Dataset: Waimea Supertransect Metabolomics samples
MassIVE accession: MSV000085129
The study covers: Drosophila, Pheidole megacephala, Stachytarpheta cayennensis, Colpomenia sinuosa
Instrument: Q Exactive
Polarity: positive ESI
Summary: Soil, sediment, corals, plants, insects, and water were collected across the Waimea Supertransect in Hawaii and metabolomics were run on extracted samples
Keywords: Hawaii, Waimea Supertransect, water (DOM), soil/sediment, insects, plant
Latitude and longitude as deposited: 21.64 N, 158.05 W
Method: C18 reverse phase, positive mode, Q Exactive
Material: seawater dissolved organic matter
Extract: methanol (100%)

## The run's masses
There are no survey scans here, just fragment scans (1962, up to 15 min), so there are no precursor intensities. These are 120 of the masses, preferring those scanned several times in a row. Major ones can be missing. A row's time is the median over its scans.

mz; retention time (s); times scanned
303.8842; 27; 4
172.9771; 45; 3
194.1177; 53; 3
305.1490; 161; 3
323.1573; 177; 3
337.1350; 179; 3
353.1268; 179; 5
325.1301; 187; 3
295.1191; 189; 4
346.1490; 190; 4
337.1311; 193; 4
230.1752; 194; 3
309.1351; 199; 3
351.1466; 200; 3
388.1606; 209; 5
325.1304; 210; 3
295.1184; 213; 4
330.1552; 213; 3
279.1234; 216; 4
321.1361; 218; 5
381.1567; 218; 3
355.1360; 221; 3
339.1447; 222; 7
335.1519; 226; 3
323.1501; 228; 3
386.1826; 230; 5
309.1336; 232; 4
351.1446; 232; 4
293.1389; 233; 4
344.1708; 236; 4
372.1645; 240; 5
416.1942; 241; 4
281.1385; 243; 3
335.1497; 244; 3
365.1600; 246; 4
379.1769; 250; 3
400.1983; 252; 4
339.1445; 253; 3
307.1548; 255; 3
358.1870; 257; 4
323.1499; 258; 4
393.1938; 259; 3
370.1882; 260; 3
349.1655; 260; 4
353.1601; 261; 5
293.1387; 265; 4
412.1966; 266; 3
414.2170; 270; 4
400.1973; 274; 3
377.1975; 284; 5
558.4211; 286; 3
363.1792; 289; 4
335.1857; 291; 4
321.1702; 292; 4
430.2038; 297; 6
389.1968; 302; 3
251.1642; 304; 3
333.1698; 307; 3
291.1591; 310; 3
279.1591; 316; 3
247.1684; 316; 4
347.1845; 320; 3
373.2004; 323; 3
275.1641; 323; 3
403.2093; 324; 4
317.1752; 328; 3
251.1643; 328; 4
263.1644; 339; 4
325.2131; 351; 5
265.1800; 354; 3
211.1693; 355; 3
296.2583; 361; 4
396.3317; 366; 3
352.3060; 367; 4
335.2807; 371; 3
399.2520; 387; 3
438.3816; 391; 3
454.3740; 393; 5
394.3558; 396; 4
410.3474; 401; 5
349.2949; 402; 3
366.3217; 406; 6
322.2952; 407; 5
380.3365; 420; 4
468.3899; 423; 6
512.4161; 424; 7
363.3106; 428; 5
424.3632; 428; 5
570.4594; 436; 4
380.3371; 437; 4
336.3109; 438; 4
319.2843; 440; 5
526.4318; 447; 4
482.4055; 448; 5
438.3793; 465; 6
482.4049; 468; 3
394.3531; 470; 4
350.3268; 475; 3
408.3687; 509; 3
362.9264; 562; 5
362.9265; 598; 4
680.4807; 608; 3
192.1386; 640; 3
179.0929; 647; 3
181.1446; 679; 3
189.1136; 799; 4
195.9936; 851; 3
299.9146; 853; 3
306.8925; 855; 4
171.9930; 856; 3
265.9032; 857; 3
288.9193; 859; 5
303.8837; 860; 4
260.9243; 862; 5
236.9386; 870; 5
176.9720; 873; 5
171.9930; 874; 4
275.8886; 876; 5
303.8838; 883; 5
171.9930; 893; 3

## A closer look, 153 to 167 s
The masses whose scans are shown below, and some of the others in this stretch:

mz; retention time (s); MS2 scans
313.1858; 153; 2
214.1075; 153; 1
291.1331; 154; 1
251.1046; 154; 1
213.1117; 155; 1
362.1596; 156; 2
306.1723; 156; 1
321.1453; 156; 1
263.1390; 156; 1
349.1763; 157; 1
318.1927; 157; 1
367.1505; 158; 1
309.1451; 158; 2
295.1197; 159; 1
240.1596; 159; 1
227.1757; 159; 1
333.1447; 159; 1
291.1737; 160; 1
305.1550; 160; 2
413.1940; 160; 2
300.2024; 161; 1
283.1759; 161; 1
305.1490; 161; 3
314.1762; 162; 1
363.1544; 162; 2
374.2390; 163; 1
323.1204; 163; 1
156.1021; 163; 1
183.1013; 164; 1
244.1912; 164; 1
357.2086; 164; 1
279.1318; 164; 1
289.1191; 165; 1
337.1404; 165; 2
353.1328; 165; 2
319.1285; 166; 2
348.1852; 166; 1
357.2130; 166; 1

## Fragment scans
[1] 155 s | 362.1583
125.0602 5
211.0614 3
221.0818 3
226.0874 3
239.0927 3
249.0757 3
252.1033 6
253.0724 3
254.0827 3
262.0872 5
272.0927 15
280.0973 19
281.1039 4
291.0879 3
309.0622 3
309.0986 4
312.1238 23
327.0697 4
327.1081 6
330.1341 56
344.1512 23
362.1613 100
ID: Likely formula C19H23NO6 ([M+H]+, ion C19H24NO6+).
Assigned peaks: 125.0602 C7H9O2+; 211.0614 C10H11O5+; 221.0818 C12H13O4+; 226.0874 C14H12NO2+; 239.0927 C12H15O5+; 249.0757 C13H13O5+; 252.1033 C16H14NO2+; 253.0724 C12H13O6+; 262.0872 C17H12NO2+; 272.0927 C15H14NO4+; 280.0973 C17H14NO3+; 281.1039 C14H17O6+; 291.0879 C15H15O6+; 312.1238 C18H18NO4+; 330.1341 C18H20NO5+; 344.1512 C19H22NO5+; 362.1613 C19H24NO6+ precursor

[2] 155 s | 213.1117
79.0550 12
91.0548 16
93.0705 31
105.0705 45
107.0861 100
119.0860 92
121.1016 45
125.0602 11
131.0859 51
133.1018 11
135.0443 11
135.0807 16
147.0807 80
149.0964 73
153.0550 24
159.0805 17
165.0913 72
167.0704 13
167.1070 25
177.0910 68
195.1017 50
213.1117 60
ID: Likely formula C11H16O4 ([M+H]+, ion C11H17O4+).
Assigned peaks: 79.0550 C6H7+; 91.0548 C7H7+; 93.0705 C7H9+; 105.0705 C8H9+; 107.0861 C8H11+; 119.0860 C9H11+; 121.1016 C9H13+; 125.0602 C7H9O2+; 131.0859 C10H11+; 133.1018 C10H13+; 135.0443 C8H7O2+; 135.0807 C9H11O+; 147.0807 C10H11O+; 149.0964 C10H13O+; 153.0550 C8H9O3+; 159.0805 C11H11O+; 165.0913 C10H13O2+; 167.0704 C9H11O3+; 167.1070 C10H15O2+; 177.0910 C11H13O2+; 195.1017 C11H15O3+; 213.1117 C11H17O4+ precursor

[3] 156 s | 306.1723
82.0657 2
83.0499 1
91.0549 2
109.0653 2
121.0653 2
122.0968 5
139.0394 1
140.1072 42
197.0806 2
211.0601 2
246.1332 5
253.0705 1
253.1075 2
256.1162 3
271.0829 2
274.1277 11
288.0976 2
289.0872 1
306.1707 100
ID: Candidate ion formulas, none certain: C14H28NO4S+, score 0.55. The first would be C14H27NO4S as [M+H]+. Assuming C14H28NO4S+: fragments: 140.1072 C8H14NO+, 122.0968 C8H12N+, 121.0653 C8H9O+, 91.0549 C7H7+, 82.0657 C5H8N+.

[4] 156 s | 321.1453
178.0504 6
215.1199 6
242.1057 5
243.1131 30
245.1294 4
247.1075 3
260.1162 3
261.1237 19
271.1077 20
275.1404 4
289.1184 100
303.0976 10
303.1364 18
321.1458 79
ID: Likely formula C16H20N2O5 ([M+H]+, ion C16H21N2O5+).
Assigned peaks: 178.0504 C9H8NO3+; 243.1131 C14H15N2O2+; 261.1237 C14H17N2O3+; 271.1077 C15H15N2O3+; 289.1184 C15H17N2O4+; 303.1364 C16H19N2O4+; 321.1458 C16H21N2O5+ precursor

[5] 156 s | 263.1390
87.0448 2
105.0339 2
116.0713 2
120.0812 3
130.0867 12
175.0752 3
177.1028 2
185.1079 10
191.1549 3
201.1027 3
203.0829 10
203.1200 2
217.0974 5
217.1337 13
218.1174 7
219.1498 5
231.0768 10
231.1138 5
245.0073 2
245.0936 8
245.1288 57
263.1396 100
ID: Ion formula C14H19N2O3+; adduct and structure open.
Assigned peaks: 87.0448 C4H7O2+; 120.0812 C8H10N+; 130.0867 C6H12NO2+; 175.0752 C11H11O2+; 177.1028 C10H13N2O+; 185.1079 C12H13N2+; 191.1549 C12H19N2+; 201.1027 C12H13N2O+; 203.0829 C11H11N2O2+; 217.0974 C12H13N2O2+; 217.1337 C13H17N2O+; 218.1174 C13H16NO2+; 219.1498 C13H19N2O+; 231.1138 C13H15N2O2+; 245.1288 C14H17N2O2+; 263.1396 C14H19N2O3+ precursor

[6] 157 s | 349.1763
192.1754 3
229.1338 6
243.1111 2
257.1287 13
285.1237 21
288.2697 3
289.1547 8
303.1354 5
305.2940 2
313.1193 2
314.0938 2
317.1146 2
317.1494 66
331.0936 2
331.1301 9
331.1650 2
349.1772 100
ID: Likely formula C18H24N2O5 ([M+H]+, ion C18H25N2O5+).
Assigned peaks: 192.1754 C13H22N+; 229.1338 C14H17N2O+; 257.1287 C15H17N2O2+; 285.1237 C16H17N2O3+; 289.1547 C16H21N2O3+; 303.1354 C16H19N2O4+; 317.1494 C17H21N2O4+; 349.1772 C18H25N2O5+ precursor

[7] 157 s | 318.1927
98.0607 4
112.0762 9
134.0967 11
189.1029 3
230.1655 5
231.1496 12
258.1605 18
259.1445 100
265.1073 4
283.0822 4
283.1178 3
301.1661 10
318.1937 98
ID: Likely formula C16H23N5O2 ([M+H]+, ion C16H24N5O2+).
Assigned peaks: 98.0607 C5H8NO+; 112.0762 C6H10NO+; 134.0967 C9H12N+; 230.1655 C14H20N3+; 231.1496 C14H19N2O+; 258.1605 C15H20N3O+; 259.1445 C15H19N2O2+; 301.1661 C16H21N4O2+; 318.1937 C16H24N5O2+ precursor

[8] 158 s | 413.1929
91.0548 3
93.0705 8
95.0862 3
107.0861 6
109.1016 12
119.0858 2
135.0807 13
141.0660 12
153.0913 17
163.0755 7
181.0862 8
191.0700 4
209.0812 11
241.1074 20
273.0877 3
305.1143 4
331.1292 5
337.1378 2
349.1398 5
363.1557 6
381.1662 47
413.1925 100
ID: Small ions: 141.0660 C6H9N2O2+, 109.1016 C8H13+, 107.0861 C8H11+, 95.0862 C7H11+, 93.0705 C7H9+, 91.0548 C7H7+. Candidate ion formulas, none certain: C19H29N2O8+, score 0.48.

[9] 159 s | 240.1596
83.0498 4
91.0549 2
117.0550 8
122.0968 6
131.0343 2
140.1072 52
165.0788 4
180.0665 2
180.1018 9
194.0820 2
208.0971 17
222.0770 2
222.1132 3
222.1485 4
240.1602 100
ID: Likely formula C13H21NO3 ([M+H]+, ion C13H22NO3+).
Assigned peaks: 83.0498 C5H7O+; 117.0550 C5H9O3+; 122.0968 C8H12N+; 140.1072 C8H14NO+; 180.1018 C10H14NO2+; 240.1602 C13H22NO3+ precursor

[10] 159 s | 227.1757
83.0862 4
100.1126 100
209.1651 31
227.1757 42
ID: Ion formula C12H23N2O2+; adduct and structure open.
Assigned peaks: 100.1126 C6H14N+; 209.1651 C12H21N2O+; 227.1757 C12H23N2O2+ precursor

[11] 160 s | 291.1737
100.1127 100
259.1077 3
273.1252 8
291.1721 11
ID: Small ions: 100.1127 C6H14N+. Candidate ion formulas, none certain: C13H27N2O3S+, score 0.14.

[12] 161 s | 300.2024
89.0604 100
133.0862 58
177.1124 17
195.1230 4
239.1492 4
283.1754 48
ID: Hexaethylene glycol, OCCOCCOCCOCCOCCOCCO; C12H26O7, [M+NH4]+. No standard was run.
Assigned peaks: 89.0604 C4H9O2+ from *CCOCCO; 133.0862 C6H13O3+ from *CCOCCOCCO; 283.1754 C12H27O7+
Candidates for C12H26O7 [M+NH4]+, with the chance of each: Hexaethylene glycol, OCCOCCOCCOCCOCCOCCO: 0.95; something else: 0.05

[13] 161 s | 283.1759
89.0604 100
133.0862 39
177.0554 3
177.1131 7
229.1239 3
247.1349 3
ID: Elutes with scan 12, and together they fit one molecule, C12H26O7, as [M+NH4]+ there and [M+H]+ here. [M+H]+ of C12H26O7, probably Hexaethylene glycol, OCCOCCOCCOCCOCCOCCO.
Assigned peaks: 89.0604 C4H9O2+ from *CCOCCO; 133.0862 C6H13O3+ from *CCOCCOCCO; 177.1131 C8H17O4+ from *CCOCCOCCOCCO
Candidates for C12H26O7 [M+H]+, with the chance of each: Hexaethylene glycol, OCCOCCOCCOCCOCCOCCO: 0.80; something else: 0.20

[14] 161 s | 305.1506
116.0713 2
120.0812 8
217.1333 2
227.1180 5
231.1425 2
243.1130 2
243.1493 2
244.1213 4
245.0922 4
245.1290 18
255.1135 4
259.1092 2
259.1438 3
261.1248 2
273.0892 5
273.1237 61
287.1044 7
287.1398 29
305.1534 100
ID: Candidate ion formulas, none certain: C16H21N2O4+, score 0.79. The first would be C16H20N2O4 as [M+H]+. Assuming C16H21N2O4+: assigned ions: 287.1398 C16H19N2O3+, 273.1237 C15H17N2O3+, 259.1438 C15H19N2O2+, 255.1135 C15H15N2O2+, 245.1290 C14H17N2O2+, 245.0922 C13H13N2O3+, 227.1180 C14H15N2O+, 120.0812 C8H10N+.

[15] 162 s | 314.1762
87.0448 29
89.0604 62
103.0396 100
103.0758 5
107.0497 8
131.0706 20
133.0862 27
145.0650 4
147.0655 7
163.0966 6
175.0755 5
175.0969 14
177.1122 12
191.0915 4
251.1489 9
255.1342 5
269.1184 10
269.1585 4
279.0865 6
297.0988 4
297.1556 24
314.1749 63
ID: Small ions: 107.0497 C7H7O+, 103.0758 C5H11O2+, 103.0396 C4H7O3+, 89.0604 C4H9O2+, 87.0448 C4H7O2+.

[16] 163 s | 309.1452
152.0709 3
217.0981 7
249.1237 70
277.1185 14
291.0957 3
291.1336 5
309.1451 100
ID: Likely formula C15H20N2O5 ([M+H]+, ion C15H21N2O5+).
Assigned peaks: 217.0981 C12H13N2O2+; 249.1237 C13H17N2O3+; 277.1185 C14H17N2O4+; 291.1336 C15H19N2O4+; 309.1451 C15H21N2O5+ precursor

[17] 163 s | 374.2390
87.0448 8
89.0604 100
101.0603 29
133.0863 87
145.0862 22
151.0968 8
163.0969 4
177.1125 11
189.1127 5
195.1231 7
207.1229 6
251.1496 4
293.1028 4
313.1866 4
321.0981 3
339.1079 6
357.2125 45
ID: Likely formula C15H32O9 ([M+NH4]+, ion C15H36NO9+).
Assigned peaks: 87.0448 C4H7O2+; 89.0604 C4H9O2+; 101.0603 C5H9O2+; 133.0863 C6H13O3+; 145.0862 C7H13O3+; 151.0968 C6H15O4+; 163.0969 C7H15O4+; 177.1125 C8H17O4+; 189.1127 C9H17O4+; 195.1231 C8H19O5+; 313.1866 C13H29O8+; 357.2125 C15H33O9+
Candidates for C15H32O9 [M+NH4]+, with the chance of each: 1,3-bis[2-[2-(2-hydroxyethoxy)ethoxy]ethoxy]propan-2-ol, OCCOCCOCCOCC(O)COCCOCCOCCO: 0.32; OCCOCCOCC(COCCOCCO)OCCOCCO: 0.07; OCCOCCOCCOCCOCCOCCOCC(O)CO: 0.04; something else: 0.57

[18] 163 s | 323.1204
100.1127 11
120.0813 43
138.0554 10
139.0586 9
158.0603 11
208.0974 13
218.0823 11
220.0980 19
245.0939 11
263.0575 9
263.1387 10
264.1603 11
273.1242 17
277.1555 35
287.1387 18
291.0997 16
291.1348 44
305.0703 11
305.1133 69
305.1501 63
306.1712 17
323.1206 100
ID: Small ions: 120.0813 C8H10N+, 100.1127 C6H14N+.

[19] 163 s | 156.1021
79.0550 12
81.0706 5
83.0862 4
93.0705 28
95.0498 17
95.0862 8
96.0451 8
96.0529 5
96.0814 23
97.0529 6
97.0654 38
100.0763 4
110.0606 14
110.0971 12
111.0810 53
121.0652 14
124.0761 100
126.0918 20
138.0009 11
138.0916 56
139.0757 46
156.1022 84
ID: Ion formula C8H14NO2+; adduct and structure open.
Assigned peaks: 79.0550 C6H7+; 81.0706 C6H9+; 93.0705 C7H9+; 95.0498 C6H7O+; 95.0862 C7H11+; 96.0451 C5H6NO+; 96.0814 C6H10N+; 97.0654 C6H9O+; 100.0763 C5H10NO+; 110.0606 C6H8NO+; 110.0971 C7H12N+; 111.0810 C7H11O+; 121.0652 C8H9O+; 124.0761 C7H10NO+; 126.0918 C7H12NO+; 138.0916 C8H12NO+; 139.0757 C8H11O2+; 156.1022 C8H14NO2+ precursor

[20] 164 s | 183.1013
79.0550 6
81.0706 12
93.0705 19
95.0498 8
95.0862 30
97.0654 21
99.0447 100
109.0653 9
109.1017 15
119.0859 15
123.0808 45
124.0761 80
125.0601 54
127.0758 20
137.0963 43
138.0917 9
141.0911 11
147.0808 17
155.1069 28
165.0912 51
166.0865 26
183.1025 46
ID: Ion formula C10H15O3+; adduct and structure open.
Assigned peaks: 79.0550 C6H7+; 81.0706 C6H9+; 93.0705 C7H9+; 95.0498 C6H7O+; 95.0862 C7H11+; 97.0654 C6H9O+; 99.0447 C5H7O2+; 109.0653 C7H9O+; 109.1017 C8H13+; 119.0859 C9H11+; 123.0808 C8H11O+; 125.0601 C7H9O2+; 127.0758 C7H11O2+; 137.0963 C9H13O+; 141.0911 C8H13O2+; 147.0808 C10H11O+; 155.1069 C9H15O2+; 165.0912 C10H13O2+; 183.1025 C10H15O3+ precursor

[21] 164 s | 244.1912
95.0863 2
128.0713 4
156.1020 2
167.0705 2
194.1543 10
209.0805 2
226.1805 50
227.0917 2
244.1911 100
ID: Likely formula C13H25NO3 ([M+H]+, ion C13H26NO3+).
Assigned peaks: 128.0713 C6H10NO2+; 194.1543 C12H20NO+; 226.1805 C13H24NO2+; 244.1911 C13H26NO3+ precursor

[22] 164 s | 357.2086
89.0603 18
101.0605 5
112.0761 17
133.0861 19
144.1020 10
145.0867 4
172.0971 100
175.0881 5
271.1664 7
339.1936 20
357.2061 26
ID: Small ions: 112.0761 C6H10NO+, 101.0605 C5H9O2+, 89.0603 C4H9O2+.

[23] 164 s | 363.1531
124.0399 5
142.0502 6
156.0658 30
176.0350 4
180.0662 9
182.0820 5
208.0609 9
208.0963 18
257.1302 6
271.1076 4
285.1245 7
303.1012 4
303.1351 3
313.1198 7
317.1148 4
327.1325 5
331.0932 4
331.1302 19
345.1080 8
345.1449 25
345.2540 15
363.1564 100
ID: Likely formula C18H22N2O6 ([M+H]+, ion C18H23N2O6+). This scan alone may not settle the call.
Assigned peaks: 124.0399 C6H6NO2+; 142.0502 C6H8NO3+; 156.0658 C7H10NO3+; 176.0350 C9H6NO3+; 180.0662 C9H10NO3+; 182.0820 C9H12NO3+; 208.0609 C10H10NO4+; 257.1302 C15H17N2O2+; 271.1076 C15H15N2O3+; 285.1245 C16H17N2O3+; 303.1351 C16H19N2O4+; 313.1198 C17H17N2O4+; 317.1148 C16H17N2O5+; 331.1302 C17H19N2O5+; 345.1449 C18H21N2O5+; 363.1564 C18H23N2O6+ precursor

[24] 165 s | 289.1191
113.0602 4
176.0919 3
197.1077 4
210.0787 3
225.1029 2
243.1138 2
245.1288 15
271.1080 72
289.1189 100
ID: Likely formula C15H16N2O4 ([M+H]+, ion C15H17N2O4+).
Assigned peaks: 113.0602 C6H9O2+; 197.1077 C13H13N2+; 245.1288 C14H17N2O2+; 271.1080 C15H15N2O3+; 289.1189 C15H17N2O4+ precursor

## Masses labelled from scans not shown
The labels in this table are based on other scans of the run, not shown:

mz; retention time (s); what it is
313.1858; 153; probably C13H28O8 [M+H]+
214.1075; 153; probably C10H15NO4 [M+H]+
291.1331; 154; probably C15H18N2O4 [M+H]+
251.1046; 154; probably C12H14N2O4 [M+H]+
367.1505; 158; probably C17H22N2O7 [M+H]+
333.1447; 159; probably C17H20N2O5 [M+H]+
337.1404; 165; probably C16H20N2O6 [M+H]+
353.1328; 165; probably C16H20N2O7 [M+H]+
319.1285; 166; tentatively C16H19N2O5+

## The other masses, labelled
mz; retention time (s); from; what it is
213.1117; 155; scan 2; probably C11H16O4 [M+H]+
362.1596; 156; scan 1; probably C19H23NO6 [M+H]+
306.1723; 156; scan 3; unassigned
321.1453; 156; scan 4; probably C16H20N2O5 [M+H]+
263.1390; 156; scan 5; C14H19N2O3+
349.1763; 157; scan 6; probably C18H24N2O5 [M+H]+
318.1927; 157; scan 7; probably C16H23N5O2 [M+H]+
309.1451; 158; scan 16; probably C15H20N2O5 [M+H]+
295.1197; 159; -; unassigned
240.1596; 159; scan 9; probably C13H21NO3 [M+H]+
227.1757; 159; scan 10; C12H23N2O2+
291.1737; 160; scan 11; unassigned
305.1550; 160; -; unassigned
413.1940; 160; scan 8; unassigned
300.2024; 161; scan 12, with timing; probably [M+NH4]+ of the molecule that gives 283.1759 (likely Hexaethylene glycol), usually a lab contaminant
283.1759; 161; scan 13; likely Hexaethylene glycol, C12H26O7 [M+H]+, usually a lab contaminant
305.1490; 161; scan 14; unassigned
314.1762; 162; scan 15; unassigned
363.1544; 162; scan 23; probably C18H22N2O6 [M+H]+
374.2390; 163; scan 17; probably C15H32O9 [M+NH4]+, in a PEG-type series, so probably a contaminant
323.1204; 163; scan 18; unassigned
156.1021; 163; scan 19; C8H14NO2+
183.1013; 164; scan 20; C10H15O3+
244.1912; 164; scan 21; probably C13H25NO3 [M+H]+
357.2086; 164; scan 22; unassigned
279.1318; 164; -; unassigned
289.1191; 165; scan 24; probably C15H16N2O4 [M+H]+
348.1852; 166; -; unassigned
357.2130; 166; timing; probably [M+H]+ of the molecule that gives 374.2390 (C15H32O9), in a PEG-type series, so probably a contaminant

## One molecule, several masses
- At 161 s, 2 masses probably come from one molecule, likely Hexaethylene glycol (C12H26O7), usually a lab contaminant: 283.1759 [M+H]+ and 300.2024 [M+NH4]+.
- At 163 s, 2 masses probably come from one molecule, C15H32O9, in a PEG-type series, so probably a contaminant: 374.2390 [M+NH4]+ and 357.2130 [M+H]+.